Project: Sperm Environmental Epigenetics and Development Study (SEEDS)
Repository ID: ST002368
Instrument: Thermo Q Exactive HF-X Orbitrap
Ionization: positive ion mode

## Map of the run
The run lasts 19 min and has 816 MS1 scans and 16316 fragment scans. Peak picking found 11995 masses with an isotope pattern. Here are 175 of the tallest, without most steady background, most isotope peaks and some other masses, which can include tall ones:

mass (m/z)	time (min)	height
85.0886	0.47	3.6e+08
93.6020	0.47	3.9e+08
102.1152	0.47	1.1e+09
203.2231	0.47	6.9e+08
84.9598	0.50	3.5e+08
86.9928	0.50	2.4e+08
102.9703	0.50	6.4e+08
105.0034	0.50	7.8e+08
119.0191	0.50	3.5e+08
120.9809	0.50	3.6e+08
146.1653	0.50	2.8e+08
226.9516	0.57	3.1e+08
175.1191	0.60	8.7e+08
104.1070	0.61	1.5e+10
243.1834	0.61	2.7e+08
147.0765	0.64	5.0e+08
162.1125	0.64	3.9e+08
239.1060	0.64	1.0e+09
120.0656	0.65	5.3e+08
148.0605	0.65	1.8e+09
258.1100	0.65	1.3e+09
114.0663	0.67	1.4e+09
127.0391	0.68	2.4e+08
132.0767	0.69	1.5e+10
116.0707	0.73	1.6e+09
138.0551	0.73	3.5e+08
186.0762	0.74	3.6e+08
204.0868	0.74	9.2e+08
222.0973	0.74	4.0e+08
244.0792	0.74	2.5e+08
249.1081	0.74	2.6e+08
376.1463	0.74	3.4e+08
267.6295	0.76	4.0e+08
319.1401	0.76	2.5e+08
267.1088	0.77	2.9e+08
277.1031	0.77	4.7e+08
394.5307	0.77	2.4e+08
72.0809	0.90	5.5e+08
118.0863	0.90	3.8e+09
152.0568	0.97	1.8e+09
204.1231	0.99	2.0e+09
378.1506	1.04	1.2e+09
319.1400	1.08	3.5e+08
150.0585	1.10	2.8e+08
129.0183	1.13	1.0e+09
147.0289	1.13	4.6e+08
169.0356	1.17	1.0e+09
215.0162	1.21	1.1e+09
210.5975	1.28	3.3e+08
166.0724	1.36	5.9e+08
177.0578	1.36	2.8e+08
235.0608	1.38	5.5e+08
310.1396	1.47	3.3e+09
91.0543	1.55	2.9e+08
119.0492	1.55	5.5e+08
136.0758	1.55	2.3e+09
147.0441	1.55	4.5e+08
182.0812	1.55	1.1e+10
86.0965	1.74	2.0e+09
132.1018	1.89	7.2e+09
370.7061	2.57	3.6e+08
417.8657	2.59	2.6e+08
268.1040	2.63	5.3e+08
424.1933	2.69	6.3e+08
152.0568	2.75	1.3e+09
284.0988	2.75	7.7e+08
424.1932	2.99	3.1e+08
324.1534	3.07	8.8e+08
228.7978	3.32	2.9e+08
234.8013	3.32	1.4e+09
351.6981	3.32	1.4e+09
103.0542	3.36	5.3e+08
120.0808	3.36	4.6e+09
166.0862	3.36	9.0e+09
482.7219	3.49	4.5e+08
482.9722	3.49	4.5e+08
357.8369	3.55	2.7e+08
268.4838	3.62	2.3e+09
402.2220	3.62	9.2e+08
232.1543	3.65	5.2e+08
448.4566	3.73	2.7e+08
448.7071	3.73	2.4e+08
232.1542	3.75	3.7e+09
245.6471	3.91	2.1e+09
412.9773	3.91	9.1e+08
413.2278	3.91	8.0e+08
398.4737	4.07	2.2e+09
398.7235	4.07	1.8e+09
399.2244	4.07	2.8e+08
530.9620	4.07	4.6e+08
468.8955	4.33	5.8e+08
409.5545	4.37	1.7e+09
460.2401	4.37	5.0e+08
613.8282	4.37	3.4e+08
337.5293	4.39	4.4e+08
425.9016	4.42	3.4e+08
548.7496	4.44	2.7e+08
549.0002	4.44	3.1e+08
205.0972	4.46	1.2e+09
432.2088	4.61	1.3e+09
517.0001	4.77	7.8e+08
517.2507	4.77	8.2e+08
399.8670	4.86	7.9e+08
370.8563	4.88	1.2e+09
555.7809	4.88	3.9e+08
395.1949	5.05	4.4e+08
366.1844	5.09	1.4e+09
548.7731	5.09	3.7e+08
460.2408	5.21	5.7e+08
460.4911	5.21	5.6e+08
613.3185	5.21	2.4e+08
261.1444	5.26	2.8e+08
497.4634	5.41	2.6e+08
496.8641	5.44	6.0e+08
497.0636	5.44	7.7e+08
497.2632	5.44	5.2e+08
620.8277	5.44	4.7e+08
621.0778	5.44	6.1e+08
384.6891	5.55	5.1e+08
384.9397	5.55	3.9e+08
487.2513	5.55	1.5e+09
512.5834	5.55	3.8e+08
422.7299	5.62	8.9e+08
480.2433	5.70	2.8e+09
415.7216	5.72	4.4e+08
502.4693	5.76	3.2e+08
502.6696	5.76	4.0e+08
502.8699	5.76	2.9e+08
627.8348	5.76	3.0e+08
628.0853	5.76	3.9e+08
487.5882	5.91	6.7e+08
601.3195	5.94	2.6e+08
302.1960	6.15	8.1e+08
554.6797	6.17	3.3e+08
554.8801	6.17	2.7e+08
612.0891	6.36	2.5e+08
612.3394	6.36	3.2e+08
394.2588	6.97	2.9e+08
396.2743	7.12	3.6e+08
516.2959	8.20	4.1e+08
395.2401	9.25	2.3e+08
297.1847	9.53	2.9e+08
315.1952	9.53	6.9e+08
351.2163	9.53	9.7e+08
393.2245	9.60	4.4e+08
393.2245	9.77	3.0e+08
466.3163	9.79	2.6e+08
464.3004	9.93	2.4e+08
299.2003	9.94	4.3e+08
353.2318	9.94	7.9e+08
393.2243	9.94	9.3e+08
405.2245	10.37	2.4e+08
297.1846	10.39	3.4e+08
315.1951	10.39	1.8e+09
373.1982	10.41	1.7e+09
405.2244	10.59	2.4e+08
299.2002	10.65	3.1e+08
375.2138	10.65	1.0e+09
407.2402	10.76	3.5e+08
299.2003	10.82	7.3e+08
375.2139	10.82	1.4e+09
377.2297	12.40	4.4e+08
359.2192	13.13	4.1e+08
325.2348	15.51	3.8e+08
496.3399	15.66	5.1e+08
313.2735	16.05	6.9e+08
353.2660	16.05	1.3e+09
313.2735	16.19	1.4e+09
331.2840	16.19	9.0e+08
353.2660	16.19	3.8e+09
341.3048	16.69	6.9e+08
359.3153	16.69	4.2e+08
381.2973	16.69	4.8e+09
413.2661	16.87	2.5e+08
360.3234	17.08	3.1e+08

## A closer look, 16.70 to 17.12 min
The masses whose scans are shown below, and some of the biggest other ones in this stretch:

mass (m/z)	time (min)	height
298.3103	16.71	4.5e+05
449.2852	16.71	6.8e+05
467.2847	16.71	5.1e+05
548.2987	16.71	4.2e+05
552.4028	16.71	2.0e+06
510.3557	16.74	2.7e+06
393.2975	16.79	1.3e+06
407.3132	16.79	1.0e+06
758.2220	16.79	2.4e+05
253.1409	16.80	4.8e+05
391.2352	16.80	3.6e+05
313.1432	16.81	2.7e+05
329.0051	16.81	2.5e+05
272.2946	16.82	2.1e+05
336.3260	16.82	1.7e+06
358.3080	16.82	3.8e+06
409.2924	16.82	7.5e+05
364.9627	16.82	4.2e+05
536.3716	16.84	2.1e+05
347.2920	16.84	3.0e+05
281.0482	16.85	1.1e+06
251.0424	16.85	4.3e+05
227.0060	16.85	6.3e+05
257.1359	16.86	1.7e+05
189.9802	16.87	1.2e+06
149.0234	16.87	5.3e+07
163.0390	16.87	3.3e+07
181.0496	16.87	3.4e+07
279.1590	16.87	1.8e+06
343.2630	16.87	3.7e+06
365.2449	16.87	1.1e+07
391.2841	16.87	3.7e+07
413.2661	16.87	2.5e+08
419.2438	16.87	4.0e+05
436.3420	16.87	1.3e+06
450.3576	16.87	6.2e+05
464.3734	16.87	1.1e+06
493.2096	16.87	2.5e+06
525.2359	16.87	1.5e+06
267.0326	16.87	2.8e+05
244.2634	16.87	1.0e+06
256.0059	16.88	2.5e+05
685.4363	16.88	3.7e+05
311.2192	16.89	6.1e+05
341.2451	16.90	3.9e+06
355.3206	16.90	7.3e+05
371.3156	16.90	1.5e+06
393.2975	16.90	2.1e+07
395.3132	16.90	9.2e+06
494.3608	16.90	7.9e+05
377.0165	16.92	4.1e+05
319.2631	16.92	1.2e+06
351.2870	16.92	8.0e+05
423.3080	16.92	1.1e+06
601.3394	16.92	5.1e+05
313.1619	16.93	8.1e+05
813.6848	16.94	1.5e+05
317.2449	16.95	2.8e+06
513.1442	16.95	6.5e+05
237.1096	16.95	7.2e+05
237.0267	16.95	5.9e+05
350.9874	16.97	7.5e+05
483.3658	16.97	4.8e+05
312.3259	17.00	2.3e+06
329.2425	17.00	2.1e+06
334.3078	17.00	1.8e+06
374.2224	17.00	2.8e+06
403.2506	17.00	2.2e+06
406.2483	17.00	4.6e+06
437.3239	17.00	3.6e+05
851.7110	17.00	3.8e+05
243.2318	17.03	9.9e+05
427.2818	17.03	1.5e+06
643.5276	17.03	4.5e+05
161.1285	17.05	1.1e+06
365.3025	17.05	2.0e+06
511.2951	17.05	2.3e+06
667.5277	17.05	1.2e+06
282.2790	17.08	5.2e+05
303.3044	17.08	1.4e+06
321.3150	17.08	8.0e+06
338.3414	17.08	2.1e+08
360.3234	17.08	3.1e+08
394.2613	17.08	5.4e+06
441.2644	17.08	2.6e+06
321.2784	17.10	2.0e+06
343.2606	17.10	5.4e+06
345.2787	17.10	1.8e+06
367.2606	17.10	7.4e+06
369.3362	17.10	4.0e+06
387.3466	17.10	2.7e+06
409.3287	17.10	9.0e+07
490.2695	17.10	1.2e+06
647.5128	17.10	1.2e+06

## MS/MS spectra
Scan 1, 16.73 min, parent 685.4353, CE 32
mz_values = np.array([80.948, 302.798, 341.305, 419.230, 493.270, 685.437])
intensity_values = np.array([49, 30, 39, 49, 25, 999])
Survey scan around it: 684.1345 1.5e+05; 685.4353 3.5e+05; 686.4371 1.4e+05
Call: Composition C42H63NaO4P+; not identified further. Another ion of the same compound would help confirm this.

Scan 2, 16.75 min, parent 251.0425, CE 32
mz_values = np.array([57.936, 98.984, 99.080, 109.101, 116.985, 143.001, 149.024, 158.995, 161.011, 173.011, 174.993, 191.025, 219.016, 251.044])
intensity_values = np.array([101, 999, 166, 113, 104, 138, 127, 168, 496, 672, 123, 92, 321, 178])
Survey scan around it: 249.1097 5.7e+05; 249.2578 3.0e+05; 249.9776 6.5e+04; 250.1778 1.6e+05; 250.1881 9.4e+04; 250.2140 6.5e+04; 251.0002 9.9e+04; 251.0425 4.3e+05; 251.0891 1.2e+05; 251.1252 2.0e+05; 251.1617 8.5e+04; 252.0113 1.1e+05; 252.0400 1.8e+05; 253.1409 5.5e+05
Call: Likely metal adduct ion. (p = 0.53) The spectrum may be mixed.

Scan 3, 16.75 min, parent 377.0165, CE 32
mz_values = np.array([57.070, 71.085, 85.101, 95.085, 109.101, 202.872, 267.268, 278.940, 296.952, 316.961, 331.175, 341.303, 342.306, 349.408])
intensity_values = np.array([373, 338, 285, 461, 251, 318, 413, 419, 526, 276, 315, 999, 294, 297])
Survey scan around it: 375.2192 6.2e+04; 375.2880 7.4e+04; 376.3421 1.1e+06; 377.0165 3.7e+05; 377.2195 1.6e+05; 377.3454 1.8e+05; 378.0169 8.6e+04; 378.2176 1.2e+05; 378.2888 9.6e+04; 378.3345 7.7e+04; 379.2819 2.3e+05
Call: Likely inorganic or metal-containing ion. This scan alone may not settle the call. (p = 0.78) The spectrum may be mixed.

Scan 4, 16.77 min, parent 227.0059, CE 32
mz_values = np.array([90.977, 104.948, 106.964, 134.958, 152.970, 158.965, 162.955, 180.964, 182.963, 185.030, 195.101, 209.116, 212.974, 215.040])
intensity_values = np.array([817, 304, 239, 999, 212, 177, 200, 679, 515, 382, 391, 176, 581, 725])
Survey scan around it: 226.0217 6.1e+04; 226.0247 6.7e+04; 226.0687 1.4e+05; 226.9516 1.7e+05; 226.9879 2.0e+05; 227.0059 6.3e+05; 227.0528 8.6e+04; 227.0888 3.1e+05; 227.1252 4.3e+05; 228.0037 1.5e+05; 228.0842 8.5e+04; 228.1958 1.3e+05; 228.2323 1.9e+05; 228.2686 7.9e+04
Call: Likely inorganic or metal-containing ion. (p = 0.80) The spectrum may be mixed.

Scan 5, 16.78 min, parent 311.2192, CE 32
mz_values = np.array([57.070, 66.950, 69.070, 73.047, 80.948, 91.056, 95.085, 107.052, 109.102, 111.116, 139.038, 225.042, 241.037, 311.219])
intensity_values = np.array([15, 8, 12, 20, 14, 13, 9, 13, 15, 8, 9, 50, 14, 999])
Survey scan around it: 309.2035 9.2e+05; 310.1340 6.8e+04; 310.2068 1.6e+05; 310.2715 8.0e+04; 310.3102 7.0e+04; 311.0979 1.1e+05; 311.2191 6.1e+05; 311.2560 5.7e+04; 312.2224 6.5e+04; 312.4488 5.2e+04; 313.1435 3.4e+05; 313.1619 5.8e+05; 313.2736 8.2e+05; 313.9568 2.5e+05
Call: Likely siloxane background ion. (p = 0.95)

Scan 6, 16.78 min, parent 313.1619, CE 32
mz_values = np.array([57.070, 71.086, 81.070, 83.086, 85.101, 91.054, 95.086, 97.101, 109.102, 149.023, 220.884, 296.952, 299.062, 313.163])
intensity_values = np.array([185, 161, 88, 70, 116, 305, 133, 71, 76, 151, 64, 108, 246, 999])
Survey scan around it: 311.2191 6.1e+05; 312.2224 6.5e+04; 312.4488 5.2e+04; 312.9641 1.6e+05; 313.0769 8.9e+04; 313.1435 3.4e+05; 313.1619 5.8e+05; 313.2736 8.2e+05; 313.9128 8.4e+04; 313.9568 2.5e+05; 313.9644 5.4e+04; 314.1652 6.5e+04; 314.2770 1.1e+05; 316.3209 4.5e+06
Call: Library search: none. No formula scored well. By mass alone: 109.102 C8H13+, 97.101 C7H13+, 95.086 C7H11+, 91.054 C7H7+, 85.101 C6H13+, 83.086 C6H11+, 81.070 C6H9+, 71.086 C5H11+, 57.070 C4H9+. Often a marker: 91.054 (benzyl or tropylium); isomers are possible. The spectrum may be mixed.

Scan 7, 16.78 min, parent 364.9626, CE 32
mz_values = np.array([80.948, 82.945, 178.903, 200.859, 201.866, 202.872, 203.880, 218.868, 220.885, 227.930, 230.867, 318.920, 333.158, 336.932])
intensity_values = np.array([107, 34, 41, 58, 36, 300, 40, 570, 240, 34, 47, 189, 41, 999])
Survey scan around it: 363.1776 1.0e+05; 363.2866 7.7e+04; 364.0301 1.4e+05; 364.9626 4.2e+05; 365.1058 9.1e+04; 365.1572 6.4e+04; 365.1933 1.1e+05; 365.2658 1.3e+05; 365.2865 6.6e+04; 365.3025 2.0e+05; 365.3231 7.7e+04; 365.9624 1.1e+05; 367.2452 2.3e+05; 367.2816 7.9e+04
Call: Likely inorganic or metal-containing ion. (p = 0.80) The spectrum may be mixed.

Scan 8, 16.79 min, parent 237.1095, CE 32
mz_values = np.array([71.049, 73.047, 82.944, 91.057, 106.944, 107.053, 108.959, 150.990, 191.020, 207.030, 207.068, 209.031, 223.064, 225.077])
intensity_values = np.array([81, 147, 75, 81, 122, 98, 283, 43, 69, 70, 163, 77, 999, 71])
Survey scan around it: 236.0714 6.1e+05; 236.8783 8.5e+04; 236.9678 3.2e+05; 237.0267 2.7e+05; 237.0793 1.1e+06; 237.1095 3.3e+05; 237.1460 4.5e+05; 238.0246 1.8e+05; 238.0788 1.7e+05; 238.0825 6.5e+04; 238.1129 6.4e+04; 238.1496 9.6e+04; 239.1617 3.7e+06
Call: Likely siloxane background ion. (p = 0.95) The spectrum may be mixed.

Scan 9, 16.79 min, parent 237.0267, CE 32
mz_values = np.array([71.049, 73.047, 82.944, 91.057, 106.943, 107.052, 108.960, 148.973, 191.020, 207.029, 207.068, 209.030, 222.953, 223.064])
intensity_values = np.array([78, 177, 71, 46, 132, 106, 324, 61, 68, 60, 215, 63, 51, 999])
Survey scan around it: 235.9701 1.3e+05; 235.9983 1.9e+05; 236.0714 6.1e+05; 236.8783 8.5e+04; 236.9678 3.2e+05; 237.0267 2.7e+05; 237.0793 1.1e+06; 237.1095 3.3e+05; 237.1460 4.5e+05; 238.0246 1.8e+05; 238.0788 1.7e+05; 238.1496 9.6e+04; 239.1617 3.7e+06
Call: Likely siloxane background ion. (p = 0.95) The spectrum may be mixed.

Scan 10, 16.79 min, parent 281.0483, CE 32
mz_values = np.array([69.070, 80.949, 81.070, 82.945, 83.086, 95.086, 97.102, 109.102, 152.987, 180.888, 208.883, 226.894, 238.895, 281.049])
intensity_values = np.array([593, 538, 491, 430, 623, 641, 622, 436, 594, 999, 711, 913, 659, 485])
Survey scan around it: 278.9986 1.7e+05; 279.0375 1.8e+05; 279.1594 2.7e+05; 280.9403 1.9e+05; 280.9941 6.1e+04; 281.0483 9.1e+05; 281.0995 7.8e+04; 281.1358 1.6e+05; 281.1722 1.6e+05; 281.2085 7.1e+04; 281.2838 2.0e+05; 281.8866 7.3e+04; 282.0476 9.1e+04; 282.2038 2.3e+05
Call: Likely inorganic or metal-containing ion. This scan alone may not settle the call. (p = 0.78) The spectrum may be mixed.

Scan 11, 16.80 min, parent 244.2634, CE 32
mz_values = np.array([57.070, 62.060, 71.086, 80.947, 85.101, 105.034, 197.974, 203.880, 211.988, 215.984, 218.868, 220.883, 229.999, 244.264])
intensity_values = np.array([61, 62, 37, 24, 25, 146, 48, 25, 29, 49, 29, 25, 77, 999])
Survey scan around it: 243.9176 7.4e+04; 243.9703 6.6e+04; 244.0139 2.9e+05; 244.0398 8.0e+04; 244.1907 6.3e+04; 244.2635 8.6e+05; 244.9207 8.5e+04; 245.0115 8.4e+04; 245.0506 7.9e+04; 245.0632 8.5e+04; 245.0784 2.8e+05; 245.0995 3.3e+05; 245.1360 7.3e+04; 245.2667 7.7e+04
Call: Likely formula C15H33NO ([M+H]+, ion C15H34NO+).

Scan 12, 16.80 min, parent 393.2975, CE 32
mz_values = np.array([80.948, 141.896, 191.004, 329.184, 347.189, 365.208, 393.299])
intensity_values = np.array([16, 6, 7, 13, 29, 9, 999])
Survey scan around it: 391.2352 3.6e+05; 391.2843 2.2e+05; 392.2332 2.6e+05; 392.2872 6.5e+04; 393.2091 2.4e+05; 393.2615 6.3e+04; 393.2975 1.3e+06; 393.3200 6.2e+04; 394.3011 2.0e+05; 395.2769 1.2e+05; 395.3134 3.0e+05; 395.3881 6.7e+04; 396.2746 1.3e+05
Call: Tentative composition C22H42NaO4+. This scan alone may not settle the call.

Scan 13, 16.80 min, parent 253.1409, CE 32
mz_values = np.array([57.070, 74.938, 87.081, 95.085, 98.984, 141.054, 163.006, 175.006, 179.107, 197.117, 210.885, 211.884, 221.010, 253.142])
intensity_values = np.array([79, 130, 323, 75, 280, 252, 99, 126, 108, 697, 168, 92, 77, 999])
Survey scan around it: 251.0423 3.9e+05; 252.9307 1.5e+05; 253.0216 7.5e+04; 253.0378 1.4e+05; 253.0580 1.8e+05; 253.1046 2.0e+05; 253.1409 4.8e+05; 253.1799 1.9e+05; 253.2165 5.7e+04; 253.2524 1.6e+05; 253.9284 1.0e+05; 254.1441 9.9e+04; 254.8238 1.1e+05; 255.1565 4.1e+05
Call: Tentative composition C12H22NaO4+. This spectrum alone may not be enough to confirm it. (p = 0.63) The spectrum may be mixed.
Annotated peaks:
- 253.142 precursor
- 197.117 C11H17O3+
- 179.107 C11H15O2+
- 141.054 C7H9O3+
- 95.085 C7H11+
- 87.081 C5H11O+
- 57.070 C4H9+

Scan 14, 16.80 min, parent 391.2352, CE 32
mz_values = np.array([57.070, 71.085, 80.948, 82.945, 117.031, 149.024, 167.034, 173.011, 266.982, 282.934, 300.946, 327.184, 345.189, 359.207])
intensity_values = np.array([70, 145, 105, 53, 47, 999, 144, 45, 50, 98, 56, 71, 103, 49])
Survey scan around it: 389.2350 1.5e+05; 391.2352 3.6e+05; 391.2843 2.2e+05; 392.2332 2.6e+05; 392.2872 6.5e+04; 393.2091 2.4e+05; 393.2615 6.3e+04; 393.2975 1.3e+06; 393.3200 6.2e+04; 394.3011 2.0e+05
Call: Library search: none. No formula scored well. By mass alone: 71.085 C5H11+, 57.070 C4H9+.

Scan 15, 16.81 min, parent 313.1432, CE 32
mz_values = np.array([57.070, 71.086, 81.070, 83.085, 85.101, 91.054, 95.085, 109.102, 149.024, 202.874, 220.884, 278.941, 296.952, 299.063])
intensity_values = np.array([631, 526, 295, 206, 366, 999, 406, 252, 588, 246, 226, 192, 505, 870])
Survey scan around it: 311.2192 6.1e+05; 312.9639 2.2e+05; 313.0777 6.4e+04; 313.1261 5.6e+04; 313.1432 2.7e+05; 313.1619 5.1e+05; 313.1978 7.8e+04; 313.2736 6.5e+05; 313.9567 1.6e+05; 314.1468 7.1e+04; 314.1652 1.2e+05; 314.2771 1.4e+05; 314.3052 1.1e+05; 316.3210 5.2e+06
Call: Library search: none. No formula scored well. By mass alone: 95.085 C7H11+, 91.054 C7H7+, 85.101 C6H13+, 83.085 C6H11+, 81.070 C6H9+, 71.086 C5H11+, 57.070 C4H9+. Often a marker: 91.054 (benzyl or tropylium); isomers are possible. The spectrum may be mixed.

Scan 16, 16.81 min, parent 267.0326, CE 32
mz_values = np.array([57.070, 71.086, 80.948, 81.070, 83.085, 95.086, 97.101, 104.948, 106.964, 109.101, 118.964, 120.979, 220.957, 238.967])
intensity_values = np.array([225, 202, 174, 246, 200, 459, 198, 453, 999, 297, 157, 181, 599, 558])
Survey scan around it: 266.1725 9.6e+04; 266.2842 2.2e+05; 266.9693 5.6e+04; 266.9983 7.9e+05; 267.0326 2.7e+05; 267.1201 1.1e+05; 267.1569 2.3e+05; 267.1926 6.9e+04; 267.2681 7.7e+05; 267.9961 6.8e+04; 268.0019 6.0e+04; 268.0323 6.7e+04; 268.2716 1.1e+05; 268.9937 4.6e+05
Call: Likely inorganic or metal-containing ion. This scan alone may not settle the call. (p = 0.78) The spectrum may be mixed.

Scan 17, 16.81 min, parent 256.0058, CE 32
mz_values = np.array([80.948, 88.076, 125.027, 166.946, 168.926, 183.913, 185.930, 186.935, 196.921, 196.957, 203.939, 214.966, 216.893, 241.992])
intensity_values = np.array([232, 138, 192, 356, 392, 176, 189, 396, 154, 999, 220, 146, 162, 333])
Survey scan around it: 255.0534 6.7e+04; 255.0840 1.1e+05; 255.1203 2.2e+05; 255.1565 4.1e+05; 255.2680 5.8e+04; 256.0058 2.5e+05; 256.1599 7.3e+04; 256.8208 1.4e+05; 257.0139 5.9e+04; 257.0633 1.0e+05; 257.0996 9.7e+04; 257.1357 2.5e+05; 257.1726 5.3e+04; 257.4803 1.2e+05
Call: Likely inorganic or metal-containing ion. (p = 0.80)

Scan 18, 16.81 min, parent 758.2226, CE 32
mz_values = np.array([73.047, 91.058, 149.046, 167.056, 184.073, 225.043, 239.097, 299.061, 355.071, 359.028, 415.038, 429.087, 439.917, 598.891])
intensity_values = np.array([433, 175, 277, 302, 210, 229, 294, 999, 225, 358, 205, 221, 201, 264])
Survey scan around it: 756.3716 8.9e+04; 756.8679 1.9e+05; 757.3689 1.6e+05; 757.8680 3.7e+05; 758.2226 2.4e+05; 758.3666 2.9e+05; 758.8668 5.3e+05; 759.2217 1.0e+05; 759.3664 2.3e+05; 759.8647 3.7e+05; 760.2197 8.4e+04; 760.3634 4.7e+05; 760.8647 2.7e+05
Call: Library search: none. No formula scored well. By mass alone: 167.056 C6H7N4O2+, 149.046 C6H5N4O+. The spectrum may be mixed.

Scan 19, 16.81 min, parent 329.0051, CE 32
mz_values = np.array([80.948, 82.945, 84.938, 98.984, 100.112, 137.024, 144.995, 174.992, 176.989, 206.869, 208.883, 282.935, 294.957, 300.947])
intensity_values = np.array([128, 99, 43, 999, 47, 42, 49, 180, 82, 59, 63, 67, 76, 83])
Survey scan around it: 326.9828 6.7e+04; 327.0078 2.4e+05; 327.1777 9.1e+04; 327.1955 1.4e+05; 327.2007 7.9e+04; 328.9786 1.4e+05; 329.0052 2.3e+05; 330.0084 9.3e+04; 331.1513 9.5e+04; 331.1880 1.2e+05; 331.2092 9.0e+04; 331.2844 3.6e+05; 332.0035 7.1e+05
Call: Likely inorganic or metal-containing ion. (p = 0.80)

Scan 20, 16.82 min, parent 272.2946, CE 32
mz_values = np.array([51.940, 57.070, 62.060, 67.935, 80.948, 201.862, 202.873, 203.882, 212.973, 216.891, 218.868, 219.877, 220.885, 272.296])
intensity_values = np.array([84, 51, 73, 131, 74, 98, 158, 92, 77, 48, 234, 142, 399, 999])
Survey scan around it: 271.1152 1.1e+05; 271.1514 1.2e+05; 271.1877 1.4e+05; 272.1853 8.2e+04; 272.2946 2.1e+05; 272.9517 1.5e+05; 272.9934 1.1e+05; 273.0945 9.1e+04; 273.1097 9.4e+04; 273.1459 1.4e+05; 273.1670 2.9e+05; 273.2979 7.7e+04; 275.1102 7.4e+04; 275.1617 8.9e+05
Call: Likely inorganic or metal-containing ion. (p = 0.80) The spectrum may be mixed.

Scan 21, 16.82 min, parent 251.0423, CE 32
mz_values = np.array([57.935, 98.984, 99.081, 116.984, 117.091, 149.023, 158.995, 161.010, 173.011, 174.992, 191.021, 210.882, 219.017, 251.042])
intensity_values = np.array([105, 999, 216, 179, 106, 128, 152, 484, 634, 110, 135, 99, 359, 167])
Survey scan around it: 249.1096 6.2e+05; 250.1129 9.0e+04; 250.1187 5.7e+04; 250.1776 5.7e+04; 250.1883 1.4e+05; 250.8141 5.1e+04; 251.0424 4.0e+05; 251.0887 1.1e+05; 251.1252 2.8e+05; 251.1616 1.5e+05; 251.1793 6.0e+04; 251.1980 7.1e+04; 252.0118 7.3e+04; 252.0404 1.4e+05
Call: Likely metal adduct ion. (p = 0.53) The spectrum may be mixed.

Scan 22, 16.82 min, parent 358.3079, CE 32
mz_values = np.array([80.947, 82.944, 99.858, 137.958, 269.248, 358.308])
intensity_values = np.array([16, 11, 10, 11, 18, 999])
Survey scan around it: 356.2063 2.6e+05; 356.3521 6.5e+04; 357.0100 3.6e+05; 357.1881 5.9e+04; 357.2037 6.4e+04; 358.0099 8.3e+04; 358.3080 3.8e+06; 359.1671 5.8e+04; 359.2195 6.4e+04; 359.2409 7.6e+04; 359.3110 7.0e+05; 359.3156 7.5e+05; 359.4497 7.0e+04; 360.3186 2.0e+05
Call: Composition C22H41NNaO+; not identified further. Another ion of the same compound would help confirm this.

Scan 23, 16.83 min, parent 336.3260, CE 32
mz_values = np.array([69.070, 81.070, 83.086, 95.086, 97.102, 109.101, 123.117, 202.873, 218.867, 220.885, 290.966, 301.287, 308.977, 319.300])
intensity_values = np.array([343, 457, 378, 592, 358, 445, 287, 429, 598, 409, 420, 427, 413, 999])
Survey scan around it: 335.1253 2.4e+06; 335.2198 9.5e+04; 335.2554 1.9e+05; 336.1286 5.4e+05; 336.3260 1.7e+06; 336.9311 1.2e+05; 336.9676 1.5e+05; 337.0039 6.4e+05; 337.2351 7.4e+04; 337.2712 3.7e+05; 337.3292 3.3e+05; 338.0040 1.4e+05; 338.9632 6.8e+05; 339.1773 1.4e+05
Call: Composition C22H42NO+; not identified further. (p = 0.99).
Annotated peaks:
- 319.300 C22H39O+ loss of NH3
- 123.117 C9H15+
- 109.101 C8H13+
- 97.102 C7H13+
- 95.086 C7H11+
- 83.086 C6H11+
- 81.070 C6H9+
- 69.070 C5H9+

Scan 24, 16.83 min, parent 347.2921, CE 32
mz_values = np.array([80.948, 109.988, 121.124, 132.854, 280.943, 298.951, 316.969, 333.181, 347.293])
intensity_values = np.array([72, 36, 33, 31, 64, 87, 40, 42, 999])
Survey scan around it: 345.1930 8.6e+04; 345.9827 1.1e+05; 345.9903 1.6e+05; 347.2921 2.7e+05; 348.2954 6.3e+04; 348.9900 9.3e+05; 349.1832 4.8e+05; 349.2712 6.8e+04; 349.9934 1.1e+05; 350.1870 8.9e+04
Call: Composition C21H40NaO2+; not identified further. Another ion of the same compound would help confirm this.

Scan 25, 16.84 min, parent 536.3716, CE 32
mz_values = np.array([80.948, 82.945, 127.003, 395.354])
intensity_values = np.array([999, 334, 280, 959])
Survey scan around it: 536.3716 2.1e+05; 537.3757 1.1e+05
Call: Tentative composition C27H55NO7P+.

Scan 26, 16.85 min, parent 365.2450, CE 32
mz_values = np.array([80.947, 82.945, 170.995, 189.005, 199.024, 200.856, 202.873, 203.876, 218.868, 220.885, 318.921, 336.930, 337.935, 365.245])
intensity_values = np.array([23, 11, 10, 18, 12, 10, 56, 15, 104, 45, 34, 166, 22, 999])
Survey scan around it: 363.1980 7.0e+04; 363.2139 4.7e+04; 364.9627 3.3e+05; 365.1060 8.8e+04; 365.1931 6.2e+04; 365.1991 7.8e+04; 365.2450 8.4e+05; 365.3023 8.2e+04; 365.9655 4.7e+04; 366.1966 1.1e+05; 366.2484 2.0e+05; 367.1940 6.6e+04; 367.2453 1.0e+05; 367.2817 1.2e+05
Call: Composition C23H34NaO2+; not identified further. Another ion of the same compound would help confirm this.

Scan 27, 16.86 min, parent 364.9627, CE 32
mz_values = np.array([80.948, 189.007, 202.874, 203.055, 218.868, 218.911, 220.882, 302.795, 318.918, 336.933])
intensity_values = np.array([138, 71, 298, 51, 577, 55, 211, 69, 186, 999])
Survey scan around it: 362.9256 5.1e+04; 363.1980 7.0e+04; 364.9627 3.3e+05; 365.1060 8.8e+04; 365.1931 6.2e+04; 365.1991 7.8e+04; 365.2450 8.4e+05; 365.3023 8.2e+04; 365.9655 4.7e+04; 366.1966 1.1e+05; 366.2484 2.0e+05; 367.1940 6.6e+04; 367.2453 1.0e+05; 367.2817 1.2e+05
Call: Likely inorganic or metal-containing ion. (p = 0.80) The spectrum may be mixed.

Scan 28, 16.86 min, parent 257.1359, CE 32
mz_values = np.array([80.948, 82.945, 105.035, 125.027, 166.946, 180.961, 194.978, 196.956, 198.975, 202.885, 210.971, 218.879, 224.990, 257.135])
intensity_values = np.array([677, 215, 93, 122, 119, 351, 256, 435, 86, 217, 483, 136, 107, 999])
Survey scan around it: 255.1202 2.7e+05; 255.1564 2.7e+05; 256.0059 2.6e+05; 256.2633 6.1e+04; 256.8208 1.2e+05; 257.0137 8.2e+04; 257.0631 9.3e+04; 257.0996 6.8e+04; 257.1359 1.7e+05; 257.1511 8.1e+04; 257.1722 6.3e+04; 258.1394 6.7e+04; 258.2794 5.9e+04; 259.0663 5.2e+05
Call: Likely inorganic or metal-containing ion. (p = 0.80) The spectrum may be mixed.

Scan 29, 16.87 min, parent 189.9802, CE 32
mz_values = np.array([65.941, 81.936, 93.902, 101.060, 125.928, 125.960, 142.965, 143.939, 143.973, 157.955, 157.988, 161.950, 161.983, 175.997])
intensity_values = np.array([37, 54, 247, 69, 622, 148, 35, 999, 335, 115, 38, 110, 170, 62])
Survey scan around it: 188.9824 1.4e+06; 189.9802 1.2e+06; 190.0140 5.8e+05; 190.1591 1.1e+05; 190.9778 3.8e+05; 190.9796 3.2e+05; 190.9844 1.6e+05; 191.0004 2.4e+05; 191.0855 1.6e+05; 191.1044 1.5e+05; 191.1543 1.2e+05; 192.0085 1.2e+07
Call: Likely inorganic or metal-containing ion. (p = 0.80)

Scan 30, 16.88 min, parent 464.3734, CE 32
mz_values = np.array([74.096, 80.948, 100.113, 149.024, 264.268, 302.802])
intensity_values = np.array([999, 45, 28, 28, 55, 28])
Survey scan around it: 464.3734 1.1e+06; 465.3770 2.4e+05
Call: Tentative composition C28H50NO4+. (p = 0.76).
Annotated peaks:
- 264.268 C18H34N+
- 74.096 C4H12N+

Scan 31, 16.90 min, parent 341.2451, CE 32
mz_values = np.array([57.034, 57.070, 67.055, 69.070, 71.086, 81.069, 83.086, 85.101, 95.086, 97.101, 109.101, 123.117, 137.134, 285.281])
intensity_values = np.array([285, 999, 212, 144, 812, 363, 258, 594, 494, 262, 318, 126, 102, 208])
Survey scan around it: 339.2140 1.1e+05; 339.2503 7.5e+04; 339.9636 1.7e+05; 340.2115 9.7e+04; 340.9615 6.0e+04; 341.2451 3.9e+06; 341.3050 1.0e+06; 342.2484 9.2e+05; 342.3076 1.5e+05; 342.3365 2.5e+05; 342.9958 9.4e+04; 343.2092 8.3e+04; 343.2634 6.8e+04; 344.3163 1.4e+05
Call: Composition C21H34NaO2+; not identified further. Another ion of the same compound would help confirm this. (p = 0.94).
Annotated peaks:
- 123.117 C9H15+
- 109.101 C8H13+
- 97.101 C7H13+
- 95.086 C7H11+
- 85.101 C6H13+
- 83.086 C6H11+
- 81.069 C6H9+
- 71.086 C5H11+
- 69.070 C5H9+
- 67.055 C5H7+
- 57.070 C4H9+
- 57.034 C3H5O+

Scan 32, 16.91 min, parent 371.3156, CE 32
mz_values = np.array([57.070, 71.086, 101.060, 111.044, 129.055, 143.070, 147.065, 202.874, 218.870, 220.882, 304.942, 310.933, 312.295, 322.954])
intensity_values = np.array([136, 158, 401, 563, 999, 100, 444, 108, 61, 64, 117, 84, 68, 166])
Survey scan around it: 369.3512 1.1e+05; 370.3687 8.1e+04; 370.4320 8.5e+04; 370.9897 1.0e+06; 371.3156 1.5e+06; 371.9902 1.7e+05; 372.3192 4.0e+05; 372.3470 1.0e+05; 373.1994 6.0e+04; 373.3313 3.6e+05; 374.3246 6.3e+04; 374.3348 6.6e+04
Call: Formula C22H42O4, ion [M+H]+. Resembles Di(2-ethylhexyl) adipate (CCCCC(CC)COC(=O)CCCCC(=O)OCC(CC)CCCC) but not peak for peak; possibly an isomer.
Annotated peaks:
- 147.065 C6H11O4+
- 129.055 C6H9O3+
- 111.044 C6H7O2+
- 101.060 C5H9O2+
- 71.086 C5H11+
- 57.070 C4H9+

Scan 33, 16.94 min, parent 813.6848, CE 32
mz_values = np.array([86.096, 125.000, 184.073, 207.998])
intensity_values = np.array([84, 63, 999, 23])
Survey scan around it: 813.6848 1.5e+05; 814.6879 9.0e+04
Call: sphingomyelin; SM 42:2;O2; C47H93N2O6P; [M+H]+.
Annotated peaks:
- 184.073 C5H15NO4P+
- 125.000 C2H6O4P+
- 86.096 C5H12N+

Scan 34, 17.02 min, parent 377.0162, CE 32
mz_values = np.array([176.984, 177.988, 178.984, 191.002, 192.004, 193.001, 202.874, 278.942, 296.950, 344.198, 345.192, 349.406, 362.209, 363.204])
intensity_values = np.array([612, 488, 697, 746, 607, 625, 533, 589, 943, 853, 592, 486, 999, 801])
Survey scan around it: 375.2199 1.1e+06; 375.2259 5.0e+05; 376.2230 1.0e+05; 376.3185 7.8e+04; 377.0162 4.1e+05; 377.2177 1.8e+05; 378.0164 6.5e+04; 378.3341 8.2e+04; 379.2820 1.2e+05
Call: Likely inorganic or metal-containing ion. This scan alone may not settle the call. (p = 0.78)

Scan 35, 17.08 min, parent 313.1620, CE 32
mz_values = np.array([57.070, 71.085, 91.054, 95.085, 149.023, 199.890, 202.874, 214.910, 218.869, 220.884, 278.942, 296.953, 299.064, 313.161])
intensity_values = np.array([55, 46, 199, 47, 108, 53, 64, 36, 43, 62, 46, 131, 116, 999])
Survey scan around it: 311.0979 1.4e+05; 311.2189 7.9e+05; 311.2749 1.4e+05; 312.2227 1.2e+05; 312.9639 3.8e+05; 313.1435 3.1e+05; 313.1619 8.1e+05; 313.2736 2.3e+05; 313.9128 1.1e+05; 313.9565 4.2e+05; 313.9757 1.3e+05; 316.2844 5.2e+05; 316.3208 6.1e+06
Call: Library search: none. No formula scored well. By mass alone: 95.085 C7H11+, 91.054 C7H7+, 71.085 C5H11+, 57.070 C4H9+. Often a marker: 91.054 (benzyl or tropylium); isomers are possible. The spectrum may be mixed.

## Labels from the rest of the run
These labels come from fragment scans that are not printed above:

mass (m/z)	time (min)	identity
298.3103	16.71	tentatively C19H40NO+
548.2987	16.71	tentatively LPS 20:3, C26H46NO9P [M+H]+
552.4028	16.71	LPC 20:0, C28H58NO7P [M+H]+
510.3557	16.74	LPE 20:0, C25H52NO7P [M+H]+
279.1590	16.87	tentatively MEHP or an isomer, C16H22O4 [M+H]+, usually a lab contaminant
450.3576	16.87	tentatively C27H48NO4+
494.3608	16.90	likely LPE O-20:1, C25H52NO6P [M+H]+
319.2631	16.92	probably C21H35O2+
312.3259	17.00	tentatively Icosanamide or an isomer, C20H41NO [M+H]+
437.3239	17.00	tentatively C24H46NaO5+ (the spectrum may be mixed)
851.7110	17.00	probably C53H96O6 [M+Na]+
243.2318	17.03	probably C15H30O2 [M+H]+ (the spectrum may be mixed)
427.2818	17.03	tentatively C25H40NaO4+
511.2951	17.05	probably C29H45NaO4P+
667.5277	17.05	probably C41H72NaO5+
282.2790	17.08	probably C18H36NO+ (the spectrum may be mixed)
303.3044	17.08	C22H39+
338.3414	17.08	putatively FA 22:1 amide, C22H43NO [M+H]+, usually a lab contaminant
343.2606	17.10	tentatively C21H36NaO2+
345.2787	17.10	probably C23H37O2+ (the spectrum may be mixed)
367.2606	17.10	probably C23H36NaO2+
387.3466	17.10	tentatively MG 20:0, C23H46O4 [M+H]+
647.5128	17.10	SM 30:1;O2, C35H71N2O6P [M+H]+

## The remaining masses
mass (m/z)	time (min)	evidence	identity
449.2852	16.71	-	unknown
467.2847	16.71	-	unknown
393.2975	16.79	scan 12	tentatively C22H42NaO4+
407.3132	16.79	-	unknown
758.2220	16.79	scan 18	unknown
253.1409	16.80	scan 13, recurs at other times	tentatively C12H22NaO4+ (the spectrum may be mixed) (perhaps background, or a peak's tail)
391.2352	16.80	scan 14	unknown
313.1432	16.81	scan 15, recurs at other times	unknown (perhaps background, or a peak's tail)
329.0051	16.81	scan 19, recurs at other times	probably an inorganic or metal-containing ion (perhaps background, or a peak's tail)
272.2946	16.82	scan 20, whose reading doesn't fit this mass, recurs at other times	unknown (perhaps background, or a peak's tail)
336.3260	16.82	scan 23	C22H42NO+
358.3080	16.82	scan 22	probably C22H41NNaO+
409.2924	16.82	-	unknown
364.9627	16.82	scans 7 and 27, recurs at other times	probably an inorganic or metal-containing ion (perhaps background, or a peak's tail)
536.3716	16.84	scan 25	tentatively C27H55NO7P+
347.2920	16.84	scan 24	probably C21H40NaO2+
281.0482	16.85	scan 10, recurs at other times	probably an inorganic or metal-containing ion (perhaps background, or a peak's tail)
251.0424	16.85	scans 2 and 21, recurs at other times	probably a metal adduct ion (perhaps background, or a peak's tail)
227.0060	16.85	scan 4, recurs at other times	probably an inorganic or metal-containing ion (perhaps background, or a peak's tail)
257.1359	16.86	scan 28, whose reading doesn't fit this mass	unknown
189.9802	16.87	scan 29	probably an inorganic or metal-containing ion
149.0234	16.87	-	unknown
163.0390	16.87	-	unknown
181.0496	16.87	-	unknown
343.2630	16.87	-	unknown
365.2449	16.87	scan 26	probably C23H34NaO2+
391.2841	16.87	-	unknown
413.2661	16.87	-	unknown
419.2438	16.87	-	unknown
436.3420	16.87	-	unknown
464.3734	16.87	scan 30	tentatively C28H50NO4+
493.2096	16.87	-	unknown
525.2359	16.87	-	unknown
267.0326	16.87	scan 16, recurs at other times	probably an inorganic or metal-containing ion (perhaps background, or a peak's tail)
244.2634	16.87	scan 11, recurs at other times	probably C15H33NO [M+H]+ (perhaps background, or a peak's tail)
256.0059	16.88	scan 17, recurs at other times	probably an inorganic or metal-containing ion (perhaps background, or a peak's tail)
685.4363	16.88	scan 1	probably C42H63NaO4P+
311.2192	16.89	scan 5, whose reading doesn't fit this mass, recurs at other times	unknown (perhaps background, or a peak's tail)
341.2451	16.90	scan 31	probably C21H34NaO2+
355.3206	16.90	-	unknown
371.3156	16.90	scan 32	tentatively Di(2-ethylhexyl) adipate or an isomer, C22H42O4 [M+H]+, usually a lab contaminant
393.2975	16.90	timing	probably [M+Na]+ of the molecule that gives 371.3156 (tentatively Di(2-ethylhexyl) adipate or an isomer), usually a lab contaminant
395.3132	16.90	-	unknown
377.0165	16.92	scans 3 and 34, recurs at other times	probably an inorganic or metal-containing ion (perhaps background, or a peak's tail)
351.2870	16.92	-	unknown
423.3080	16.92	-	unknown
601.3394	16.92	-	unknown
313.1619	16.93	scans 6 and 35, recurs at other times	unknown (perhaps background, or a peak's tail)
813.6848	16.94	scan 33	SM 42:2;O2, C47H93N2O6P [M+H]+
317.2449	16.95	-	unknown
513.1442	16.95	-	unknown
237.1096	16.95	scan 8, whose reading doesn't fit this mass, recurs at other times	unknown (perhaps background, or a peak's tail)
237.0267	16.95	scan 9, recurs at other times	probably a siloxane background ion (perhaps background, or a peak's tail)
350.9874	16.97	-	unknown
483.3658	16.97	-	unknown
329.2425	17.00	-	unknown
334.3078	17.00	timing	probably [M+Na]+ of the molecule that gives 312.3259 (tentatively Icosanamide or an isomer)
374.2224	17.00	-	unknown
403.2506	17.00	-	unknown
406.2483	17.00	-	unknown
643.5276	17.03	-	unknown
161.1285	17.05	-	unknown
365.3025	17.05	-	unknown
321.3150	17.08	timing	probably [M+H-NH3]+ of the molecule that gives 338.3414 (putatively FA 22:1 amide), usually a lab contaminant
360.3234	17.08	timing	probably [M+Na]+ of the molecule that gives 338.3414 (putatively FA 22:1 amide), usually a lab contaminant
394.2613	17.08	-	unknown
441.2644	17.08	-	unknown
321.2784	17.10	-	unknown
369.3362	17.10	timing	probably [M+H-H2O]+ of the molecule that gives 387.3466 (tentatively MG 20:0)
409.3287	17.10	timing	probably [M+Na]+ of the molecule that gives 387.3466 (tentatively MG 20:0)
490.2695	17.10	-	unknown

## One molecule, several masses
- At 16.90 min, 2 masses probably come from one molecule, tentatively Di(2-ethylhexyl) adipate or an isomer (C22H42O4), usually a lab contaminant: 371.3156 [M+H]+ and 393.2975 [M+Na]+.
- At 17.00 min, 2 masses probably come from one molecule, tentatively Icosanamide or an isomer (C20H41NO): 312.3259 [M+H]+ and 334.3078 [M+Na]+.
- At 17.08 min, 3 masses probably come from one molecule, putatively FA 22:1 amide (C22H43NO), usually a lab contaminant: 338.3414 [M+H]+, 360.3234 [M+Na]+ and 321.3150 [M+H-NH3]+.
- At 17.10 min, 3 masses probably come from one molecule, tentatively MG 20:0 (C23H46O4): 387.3466 [M+H]+, 409.3287 [M+Na]+ and 369.3362 [M+H-H2O]+.